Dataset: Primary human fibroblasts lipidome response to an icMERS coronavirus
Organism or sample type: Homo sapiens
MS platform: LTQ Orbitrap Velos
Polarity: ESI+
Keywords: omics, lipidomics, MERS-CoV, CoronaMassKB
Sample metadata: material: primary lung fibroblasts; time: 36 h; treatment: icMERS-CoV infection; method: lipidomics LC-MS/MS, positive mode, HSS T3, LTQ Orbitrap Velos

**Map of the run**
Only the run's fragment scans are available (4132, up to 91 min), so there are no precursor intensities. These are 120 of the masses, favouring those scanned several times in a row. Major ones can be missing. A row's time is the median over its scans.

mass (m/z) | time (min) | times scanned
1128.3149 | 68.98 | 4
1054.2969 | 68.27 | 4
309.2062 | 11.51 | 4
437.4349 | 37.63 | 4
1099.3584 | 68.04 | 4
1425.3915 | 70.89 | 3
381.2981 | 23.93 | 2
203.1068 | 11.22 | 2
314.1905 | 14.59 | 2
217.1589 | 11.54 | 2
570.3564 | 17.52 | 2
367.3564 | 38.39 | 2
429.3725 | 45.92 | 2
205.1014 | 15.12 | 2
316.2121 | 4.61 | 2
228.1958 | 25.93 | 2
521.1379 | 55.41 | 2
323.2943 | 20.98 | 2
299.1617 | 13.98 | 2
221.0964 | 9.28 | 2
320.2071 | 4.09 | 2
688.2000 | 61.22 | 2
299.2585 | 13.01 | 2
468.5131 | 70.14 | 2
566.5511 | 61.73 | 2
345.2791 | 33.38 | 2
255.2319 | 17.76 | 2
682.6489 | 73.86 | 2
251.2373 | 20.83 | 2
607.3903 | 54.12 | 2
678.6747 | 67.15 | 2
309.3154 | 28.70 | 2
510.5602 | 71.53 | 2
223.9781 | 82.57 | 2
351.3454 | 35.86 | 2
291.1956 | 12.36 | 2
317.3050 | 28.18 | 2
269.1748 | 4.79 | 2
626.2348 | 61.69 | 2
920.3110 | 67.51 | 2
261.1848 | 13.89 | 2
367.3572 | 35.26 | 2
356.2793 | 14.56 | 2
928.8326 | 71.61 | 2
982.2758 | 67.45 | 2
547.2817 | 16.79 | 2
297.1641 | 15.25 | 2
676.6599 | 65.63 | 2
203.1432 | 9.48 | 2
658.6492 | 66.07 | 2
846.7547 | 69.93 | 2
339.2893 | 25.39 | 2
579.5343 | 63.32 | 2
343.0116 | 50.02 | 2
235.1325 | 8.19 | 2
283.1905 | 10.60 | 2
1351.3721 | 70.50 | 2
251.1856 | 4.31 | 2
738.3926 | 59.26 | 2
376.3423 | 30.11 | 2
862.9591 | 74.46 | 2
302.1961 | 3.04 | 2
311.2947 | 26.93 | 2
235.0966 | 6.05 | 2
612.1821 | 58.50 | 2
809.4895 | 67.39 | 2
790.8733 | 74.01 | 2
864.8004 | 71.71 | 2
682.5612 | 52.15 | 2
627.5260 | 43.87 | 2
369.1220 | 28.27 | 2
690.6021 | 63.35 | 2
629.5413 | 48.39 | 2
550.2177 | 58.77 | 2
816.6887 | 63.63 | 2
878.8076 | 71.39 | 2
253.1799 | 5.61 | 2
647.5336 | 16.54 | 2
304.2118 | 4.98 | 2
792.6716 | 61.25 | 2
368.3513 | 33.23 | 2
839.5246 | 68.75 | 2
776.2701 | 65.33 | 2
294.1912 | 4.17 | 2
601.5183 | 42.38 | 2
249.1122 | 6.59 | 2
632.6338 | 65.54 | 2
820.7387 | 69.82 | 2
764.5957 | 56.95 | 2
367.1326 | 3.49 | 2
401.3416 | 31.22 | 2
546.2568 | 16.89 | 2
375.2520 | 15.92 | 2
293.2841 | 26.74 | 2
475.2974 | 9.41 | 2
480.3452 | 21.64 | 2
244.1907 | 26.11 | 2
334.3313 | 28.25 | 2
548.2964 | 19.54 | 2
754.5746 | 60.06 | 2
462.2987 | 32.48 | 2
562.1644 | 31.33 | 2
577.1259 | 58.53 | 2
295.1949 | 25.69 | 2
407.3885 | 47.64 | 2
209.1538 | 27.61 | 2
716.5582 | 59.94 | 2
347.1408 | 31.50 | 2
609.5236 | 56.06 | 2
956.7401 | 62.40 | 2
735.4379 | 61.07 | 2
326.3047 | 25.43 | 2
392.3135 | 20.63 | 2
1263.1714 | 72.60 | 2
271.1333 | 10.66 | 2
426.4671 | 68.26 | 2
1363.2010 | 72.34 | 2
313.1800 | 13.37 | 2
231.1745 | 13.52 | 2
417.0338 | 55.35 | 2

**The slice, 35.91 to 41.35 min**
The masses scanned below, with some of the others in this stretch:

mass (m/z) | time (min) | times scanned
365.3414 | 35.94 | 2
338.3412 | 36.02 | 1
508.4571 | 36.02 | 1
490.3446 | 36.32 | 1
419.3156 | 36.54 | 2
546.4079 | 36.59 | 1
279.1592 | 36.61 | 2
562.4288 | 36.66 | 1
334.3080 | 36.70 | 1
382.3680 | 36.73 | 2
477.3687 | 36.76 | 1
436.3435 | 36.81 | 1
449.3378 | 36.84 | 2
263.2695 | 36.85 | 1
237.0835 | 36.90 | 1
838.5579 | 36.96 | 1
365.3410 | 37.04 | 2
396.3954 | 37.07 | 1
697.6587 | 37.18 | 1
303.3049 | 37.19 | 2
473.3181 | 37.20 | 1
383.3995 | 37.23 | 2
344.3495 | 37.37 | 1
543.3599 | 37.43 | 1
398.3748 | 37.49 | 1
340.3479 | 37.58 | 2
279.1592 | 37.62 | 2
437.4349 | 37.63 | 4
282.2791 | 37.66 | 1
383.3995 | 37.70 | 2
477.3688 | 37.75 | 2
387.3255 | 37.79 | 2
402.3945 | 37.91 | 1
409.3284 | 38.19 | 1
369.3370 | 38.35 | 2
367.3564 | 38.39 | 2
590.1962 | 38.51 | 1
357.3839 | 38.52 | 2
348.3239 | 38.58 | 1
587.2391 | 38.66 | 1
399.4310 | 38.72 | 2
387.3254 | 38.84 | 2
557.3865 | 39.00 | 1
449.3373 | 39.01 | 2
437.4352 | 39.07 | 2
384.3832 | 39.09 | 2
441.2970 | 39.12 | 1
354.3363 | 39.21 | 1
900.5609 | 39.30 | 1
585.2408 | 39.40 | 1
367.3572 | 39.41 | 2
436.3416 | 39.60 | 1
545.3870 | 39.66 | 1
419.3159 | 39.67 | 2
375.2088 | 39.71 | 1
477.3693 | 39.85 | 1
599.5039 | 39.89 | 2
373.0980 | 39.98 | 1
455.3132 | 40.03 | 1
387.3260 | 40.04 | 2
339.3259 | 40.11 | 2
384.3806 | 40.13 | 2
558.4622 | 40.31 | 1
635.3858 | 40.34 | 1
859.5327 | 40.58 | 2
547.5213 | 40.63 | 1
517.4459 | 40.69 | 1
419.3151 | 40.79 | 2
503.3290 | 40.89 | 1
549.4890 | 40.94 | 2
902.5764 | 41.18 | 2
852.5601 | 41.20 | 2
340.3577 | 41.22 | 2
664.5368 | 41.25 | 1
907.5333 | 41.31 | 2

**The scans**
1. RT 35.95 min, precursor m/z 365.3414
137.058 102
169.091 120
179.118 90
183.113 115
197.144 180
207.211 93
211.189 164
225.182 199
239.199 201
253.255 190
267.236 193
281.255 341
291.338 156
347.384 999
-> The ion is C24H45O2+. This scan alone may not settle the call. Much of the strong signal is not assigned to this ion.

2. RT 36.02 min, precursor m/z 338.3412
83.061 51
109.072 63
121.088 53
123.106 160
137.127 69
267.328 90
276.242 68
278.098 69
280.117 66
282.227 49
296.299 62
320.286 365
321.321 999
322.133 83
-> The ion is C22H44NO+. This scan alone may not settle the call. Much of the strong signal is not assigned to this ion.

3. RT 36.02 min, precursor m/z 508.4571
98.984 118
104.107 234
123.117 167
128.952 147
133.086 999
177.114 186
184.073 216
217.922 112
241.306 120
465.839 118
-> Tentative composition C28H62NO6+.
Peaks:
- m/z 123.117 C9H15+

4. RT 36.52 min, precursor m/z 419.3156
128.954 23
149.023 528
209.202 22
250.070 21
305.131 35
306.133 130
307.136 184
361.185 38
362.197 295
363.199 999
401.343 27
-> Tentative composition C26H43O4+. The call may need more than this one scan. Much of the strong signal is not assigned to this ion.

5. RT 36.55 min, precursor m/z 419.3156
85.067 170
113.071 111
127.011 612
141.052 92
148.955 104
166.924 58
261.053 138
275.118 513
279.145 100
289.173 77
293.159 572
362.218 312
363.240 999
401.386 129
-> Tentative composition C26H43O4+. This scan alone may not settle the call. Much of the strong signal is not assigned to this ion.

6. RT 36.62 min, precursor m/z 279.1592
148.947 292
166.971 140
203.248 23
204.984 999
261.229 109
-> The ion is C16H23O4+. This scan alone may not settle the call. Much of the strong signal is not assigned to this ion.

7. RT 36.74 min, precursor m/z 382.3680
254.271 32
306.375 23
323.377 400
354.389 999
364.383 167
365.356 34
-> The ion is C24H48NO2+. This scan alone may not settle the call. Much of the strong signal is not assigned to this ion.

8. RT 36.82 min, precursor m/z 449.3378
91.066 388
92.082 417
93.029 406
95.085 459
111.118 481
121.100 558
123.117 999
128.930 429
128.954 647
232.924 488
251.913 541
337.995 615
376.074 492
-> Tentative composition C26H45N2O4+. This scan alone may not settle the call.

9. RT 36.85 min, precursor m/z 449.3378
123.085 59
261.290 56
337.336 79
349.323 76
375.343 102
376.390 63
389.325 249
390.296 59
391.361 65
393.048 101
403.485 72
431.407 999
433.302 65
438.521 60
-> Tentative composition C26H45N2O4+. This scan alone may not settle the call. Much of the strong signal is not assigned to this ion.

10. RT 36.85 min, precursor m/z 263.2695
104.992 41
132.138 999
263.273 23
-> Tentative composition C14H35N2O2+.
Peaks:
- m/z 132.138 C7H18NO+

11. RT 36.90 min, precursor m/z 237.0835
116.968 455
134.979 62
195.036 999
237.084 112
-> Reads as inorganic or metal-containing ion.

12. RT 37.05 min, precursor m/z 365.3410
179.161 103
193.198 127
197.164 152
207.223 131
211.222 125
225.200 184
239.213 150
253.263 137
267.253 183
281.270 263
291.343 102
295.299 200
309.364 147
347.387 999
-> The ion is C24H45O2+. This scan alone may not settle the call. Much of the strong signal is not assigned to this ion.

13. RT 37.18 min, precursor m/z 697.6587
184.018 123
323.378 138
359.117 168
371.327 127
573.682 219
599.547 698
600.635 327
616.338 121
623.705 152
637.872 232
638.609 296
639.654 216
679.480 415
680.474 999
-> Tentative composition C44H86N2NaO2+. Another ion of the same compound would help confirm this. Much of the strong signal is not assigned to this ion.

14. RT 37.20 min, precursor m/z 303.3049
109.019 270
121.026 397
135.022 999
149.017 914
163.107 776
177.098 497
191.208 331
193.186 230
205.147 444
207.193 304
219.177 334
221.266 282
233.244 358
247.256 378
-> The ion is C22H39+. This scan alone may not settle the call. Much of the strong signal is not assigned to this ion.

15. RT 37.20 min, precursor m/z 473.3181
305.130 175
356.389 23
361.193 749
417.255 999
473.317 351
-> Likely formula C29H45O3P ([M+H]+, ion C29H46O3P+). Class: Benzene and substituted derivatives.
Peaks:
- m/z 305.130 C17H22O3P+
- m/z 361.193 C21H30O3P+
- m/z 417.255 C25H38O3P+ loss of C4H8
- m/z 473.317 C29H46O3P+ precursor

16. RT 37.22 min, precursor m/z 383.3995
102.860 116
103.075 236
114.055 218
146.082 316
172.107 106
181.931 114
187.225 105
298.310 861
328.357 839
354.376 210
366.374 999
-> Likely formula C24H50N2O ([M+H]+, ion C24H51N2O+). This scan alone may not settle the call.
Chance of each structure for C24H50N2O [M+H]+:
- CCCCCCCCCCCCCCCCCCNCCCCNC(C)=O, p=10%
- CCCCCCCCCCCCCCCCCCC(=O)NCCCCCN (in silico), p=7%
- N-(2-aminoethyl)docosanamide, CCCCCCCCCCCCCCCCCCCCCC(=O)NCCN, p=4%
- other, p=79%
Peaks:
- m/z 298.310 C19H40NO+ loss of C5H11N
- m/z 328.357 C21H46NO+ loss of C3H5N
- m/z 366.374 C24H48NO+ loss of NH3

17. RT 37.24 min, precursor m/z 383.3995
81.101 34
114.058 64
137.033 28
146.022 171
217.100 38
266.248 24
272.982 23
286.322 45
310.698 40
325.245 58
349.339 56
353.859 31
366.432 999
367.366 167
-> The ion is C24H51N2O+. This scan alone may not settle the call. Much of the strong signal is not assigned to this ion.

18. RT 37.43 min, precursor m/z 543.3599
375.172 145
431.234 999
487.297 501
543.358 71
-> Likely formula C33H51O4P ([M+H]+, ion C33H52O4P+).
Chance of each structure for C33H51O4P [M+H]+:
- CCC(C)OP1(=O)Oc2c(cc(C(C)(C)C)cc2C(C)(C)C)Cc2cc(C(C)(C)C)cc(C(C)(C)C)c2O1, p=11%
- other, p=89%
Peaks:
- m/z 375.172 C21H28O4P+
- m/z 431.234 C25H36O4P+
- m/z 487.297 C29H44O4P+ loss of C4H8
- m/z 543.358 C33H52O4P+ precursor

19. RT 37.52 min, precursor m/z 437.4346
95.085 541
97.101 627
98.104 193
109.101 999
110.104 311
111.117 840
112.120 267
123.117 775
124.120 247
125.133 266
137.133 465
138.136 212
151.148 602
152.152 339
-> Tentative composition C29H57O2+.
Peaks:
- m/z 95.085 C7H11+
- m/z 97.101 C7H13+
- m/z 109.101 C8H13+
- m/z 111.117 C8H15+
- m/z 123.117 C9H15+
- m/z 125.133 C9H17+
- m/z 137.133 C10H17+
- m/z 151.148 C11H19+

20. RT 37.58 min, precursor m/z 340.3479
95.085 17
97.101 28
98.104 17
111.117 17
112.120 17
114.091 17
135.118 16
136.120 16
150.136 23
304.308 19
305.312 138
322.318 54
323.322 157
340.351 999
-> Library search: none. No confident formula. Mass differences fit NH3 to 323.322, H2O + NH3 to 305.312. By mass alone: 114.091 C6H12NO+, 111.117 C8H15+, 97.101 C7H13+, 95.085 C7H11+.

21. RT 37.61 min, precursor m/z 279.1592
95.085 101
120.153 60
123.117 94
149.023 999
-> Likely formula C16H22O4 ([M+H]+, ion C16H23O4+). Class: Benzene and substituted derivatives.
Peaks:
- m/z 95.085 C7H11+
- m/z 123.117 C9H15+
- m/z 149.023 C8H5O3+

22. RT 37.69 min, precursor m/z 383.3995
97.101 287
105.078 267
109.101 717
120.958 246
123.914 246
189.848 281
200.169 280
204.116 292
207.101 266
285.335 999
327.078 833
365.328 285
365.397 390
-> The ion is C24H51N2O+. This scan alone may not settle the call.

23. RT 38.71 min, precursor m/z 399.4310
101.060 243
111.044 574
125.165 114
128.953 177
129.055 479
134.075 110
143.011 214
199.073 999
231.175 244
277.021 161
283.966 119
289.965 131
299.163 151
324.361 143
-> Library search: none. No confident formula. By mass alone: 129.055 C6H9O3+, 111.044 C6H7O2+, 101.060 C5H9O2+.

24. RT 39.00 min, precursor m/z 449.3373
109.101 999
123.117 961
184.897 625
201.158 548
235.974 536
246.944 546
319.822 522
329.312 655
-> Tentative composition C26H45N2O4+.

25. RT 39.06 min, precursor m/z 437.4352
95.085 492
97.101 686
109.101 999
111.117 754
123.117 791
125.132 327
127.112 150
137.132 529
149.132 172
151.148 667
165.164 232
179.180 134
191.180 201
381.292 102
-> The ion is C29H57O2+.
Peaks:
- m/z 95.085 C7H11+
- m/z 97.101 C7H13+
- m/z 109.101 C8H13+
- m/z 111.117 C8H15+
- m/z 123.117 C9H15+
- m/z 125.132 C9H17+
- m/z 127.112 C8H15O+
- m/z 137.132 C10H17+
- m/z 149.132 C11H17+
- m/z 151.148 C11H19+
- m/z 165.164 C12H21+
- m/z 179.180 C13H23+
- m/z 191.180 C14H23+

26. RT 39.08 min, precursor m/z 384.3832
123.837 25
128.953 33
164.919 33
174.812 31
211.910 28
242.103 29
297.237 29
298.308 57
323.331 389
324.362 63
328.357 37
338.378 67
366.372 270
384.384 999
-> Likely formula C24H49NO2 ([M+H]+, ion C24H50NO2+).
Chance of each structure for C24H49NO2 [M+H]+:
- NAE 22:0, CCCCCCCCCCCCCCCCCCCCCC(=O)NCCO, p=29%
- other, p=71%
Peaks:
- m/z 323.331 C22H43O+ loss of C2H7NO
- m/z 324.362 C22H46N+ loss of C2H4O2
- m/z 328.357 C21H46NO+ loss of C3H4O
- m/z 338.378 C23H48N+ loss of CH2O2
- m/z 366.372 C24H48NO+ loss of H2O
- m/z 384.384 C24H50NO2+ precursor

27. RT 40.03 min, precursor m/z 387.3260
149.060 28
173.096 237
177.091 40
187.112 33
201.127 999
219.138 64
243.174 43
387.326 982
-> Tentative composition C26H43O2+.
Peaks:
- m/z 173.096 C12H13O+
- m/z 201.127 C14H17O+
- m/z 219.138 C14H19O2+
- m/z 243.174 C17H23O+
- m/z 387.326 C26H43O2+ precursor

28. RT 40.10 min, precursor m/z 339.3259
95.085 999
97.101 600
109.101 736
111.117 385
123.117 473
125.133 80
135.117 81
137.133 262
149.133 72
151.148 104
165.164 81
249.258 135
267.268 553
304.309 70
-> Likely formula C22H42O2 ([M+H]+, ion C22H43O2+).
Peaks:
- m/z 95.085 C7H11+
- m/z 97.101 C7H13+
- m/z 109.101 C8H13+
- m/z 111.117 C8H15+
- m/z 123.117 C9H15+
- m/z 125.133 C9H17+
- m/z 135.117 C10H15+
- m/z 137.133 C10H17+
- m/z 149.133 C11H17+
- m/z 151.148 C11H19+
- m/z 165.164 C12H21+
- m/z 249.258 C18H33+ loss of C4H10O2
- m/z 267.268 C18H35O+ loss of C4H8O

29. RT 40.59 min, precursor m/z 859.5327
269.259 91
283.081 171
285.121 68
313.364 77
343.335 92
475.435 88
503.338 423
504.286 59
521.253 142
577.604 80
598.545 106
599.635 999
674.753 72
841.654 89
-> Tentative composition C50H76NaO10+. Much of the strong signal is not assigned to this ion.

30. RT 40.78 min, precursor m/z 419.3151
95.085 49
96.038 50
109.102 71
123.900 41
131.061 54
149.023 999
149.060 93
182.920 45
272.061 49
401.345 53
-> Likely formula C26H42O4 ([M+H]+, ion C26H43O4+). Class: Benzene and substituted derivatives.
Peaks:
- m/z 95.085 C7H11+
- m/z 109.102 C8H13+
- m/z 149.023 C8H5O3+
- m/z 149.060 C9H9O2+

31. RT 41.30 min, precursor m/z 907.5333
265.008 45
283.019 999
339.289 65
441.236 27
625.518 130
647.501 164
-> Likely formula C47H81O13P ([M+Na]+, ion C47H81NaO13P+). Class: Glycerophospholipids.
Peaks:
- m/z 265.008 C6H11NaO8P+
- m/z 283.019 C6H13NaO9P+
- m/z 339.289 C21H39O3+

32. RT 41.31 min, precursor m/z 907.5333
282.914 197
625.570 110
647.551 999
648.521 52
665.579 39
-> Likely formula C47H81O13P ([M+Na]+, ion C47H81NaO13P+). Class: Glycerophospholipids. This scan alone may not settle the call.

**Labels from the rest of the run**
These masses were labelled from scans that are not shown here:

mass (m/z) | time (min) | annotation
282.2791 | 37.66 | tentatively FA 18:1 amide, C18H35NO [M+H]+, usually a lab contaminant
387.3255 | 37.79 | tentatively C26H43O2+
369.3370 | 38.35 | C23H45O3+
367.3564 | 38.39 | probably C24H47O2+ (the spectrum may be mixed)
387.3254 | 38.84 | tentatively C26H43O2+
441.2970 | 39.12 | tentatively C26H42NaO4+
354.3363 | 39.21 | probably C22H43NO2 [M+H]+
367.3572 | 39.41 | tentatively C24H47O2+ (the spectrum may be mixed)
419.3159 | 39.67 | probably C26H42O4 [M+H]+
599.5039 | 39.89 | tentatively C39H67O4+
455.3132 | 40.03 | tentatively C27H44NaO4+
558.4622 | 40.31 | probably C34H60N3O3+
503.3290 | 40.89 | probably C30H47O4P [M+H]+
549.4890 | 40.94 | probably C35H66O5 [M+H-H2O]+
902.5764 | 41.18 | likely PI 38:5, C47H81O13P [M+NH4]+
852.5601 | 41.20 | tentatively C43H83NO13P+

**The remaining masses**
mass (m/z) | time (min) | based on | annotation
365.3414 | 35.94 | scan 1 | probably C24H45O2+ (the spectrum may be mixed)
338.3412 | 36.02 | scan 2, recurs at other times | probably C22H44NO+ (the spectrum may be mixed) (perhaps background, or a peak's tail)
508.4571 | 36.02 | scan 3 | tentatively C28H62NO6+
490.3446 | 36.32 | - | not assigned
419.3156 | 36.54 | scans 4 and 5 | tentatively C26H43O4+ (the spectrum may be mixed)
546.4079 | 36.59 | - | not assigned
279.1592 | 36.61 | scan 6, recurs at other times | probably C16H23O4+ (the spectrum may be mixed) (perhaps background, or a peak's tail)
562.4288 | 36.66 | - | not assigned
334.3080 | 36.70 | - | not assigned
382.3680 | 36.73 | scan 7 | probably C24H48NO2+ (the spectrum may be mixed)
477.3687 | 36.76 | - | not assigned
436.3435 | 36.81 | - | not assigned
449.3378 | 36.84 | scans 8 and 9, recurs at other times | tentatively C26H45N2O4+ (perhaps background, or a peak's tail)
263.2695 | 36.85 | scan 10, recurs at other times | tentatively C14H35N2O2+ (perhaps background, or a peak's tail)
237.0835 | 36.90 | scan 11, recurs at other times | probably an inorganic or metal-containing ion (perhaps background, or a peak's tail)
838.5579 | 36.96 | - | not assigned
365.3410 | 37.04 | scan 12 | probably C24H45O2+ (the spectrum may be mixed)
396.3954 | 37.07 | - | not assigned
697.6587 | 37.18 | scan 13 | tentatively C44H86N2NaO2+ (the spectrum may be mixed)
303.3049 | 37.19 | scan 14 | probably C22H39+ (the spectrum may be mixed)
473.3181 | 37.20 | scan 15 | probably C29H45O3P [M+H]+
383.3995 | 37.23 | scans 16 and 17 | probably C24H50N2O [M+H]+
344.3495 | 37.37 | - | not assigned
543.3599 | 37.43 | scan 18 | probably C33H51O4P [M+H]+
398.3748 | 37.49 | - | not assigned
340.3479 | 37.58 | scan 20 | not assigned
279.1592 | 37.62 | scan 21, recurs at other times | probably C16H22O4 [M+H]+ (perhaps background, or a peak's tail)
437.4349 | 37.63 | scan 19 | tentatively C29H57O2+
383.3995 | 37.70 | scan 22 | probably C24H51N2O+
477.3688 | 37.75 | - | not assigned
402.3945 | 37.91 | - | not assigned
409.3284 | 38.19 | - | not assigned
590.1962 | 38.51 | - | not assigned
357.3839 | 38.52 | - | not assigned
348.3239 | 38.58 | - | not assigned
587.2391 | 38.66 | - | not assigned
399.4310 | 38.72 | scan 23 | not assigned
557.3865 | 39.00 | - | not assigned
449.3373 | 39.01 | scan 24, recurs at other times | tentatively C26H45N2O4+ (perhaps background, or a peak's tail)
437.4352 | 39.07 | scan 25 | C29H57O2+
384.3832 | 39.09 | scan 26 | probably C24H49NO2 [M+H]+
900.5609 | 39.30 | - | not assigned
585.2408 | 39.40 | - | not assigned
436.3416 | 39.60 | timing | probably [M+NH4]+ of the molecule that gives 419.3159 (C26H42O4)
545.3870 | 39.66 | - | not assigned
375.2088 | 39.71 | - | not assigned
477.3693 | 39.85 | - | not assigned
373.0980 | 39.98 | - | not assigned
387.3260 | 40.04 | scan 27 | tentatively C26H43O2+
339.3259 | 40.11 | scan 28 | probably C22H42O2 [M+H]+
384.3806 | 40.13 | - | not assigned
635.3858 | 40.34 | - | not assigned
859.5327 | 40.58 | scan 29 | tentatively C50H76NaO10+ (the spectrum may be mixed)
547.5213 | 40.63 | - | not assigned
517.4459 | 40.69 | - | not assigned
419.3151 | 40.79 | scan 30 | probably C26H42O4 [M+H]+
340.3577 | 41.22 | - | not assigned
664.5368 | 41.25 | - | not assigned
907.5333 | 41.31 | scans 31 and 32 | probably C47H81O13P [M+Na]+

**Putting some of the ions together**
- At 39.67 min, 2 masses probably come from one molecule, C26H42O4: 419.3159 [M+H]+ and 436.3416 [M+NH4]+.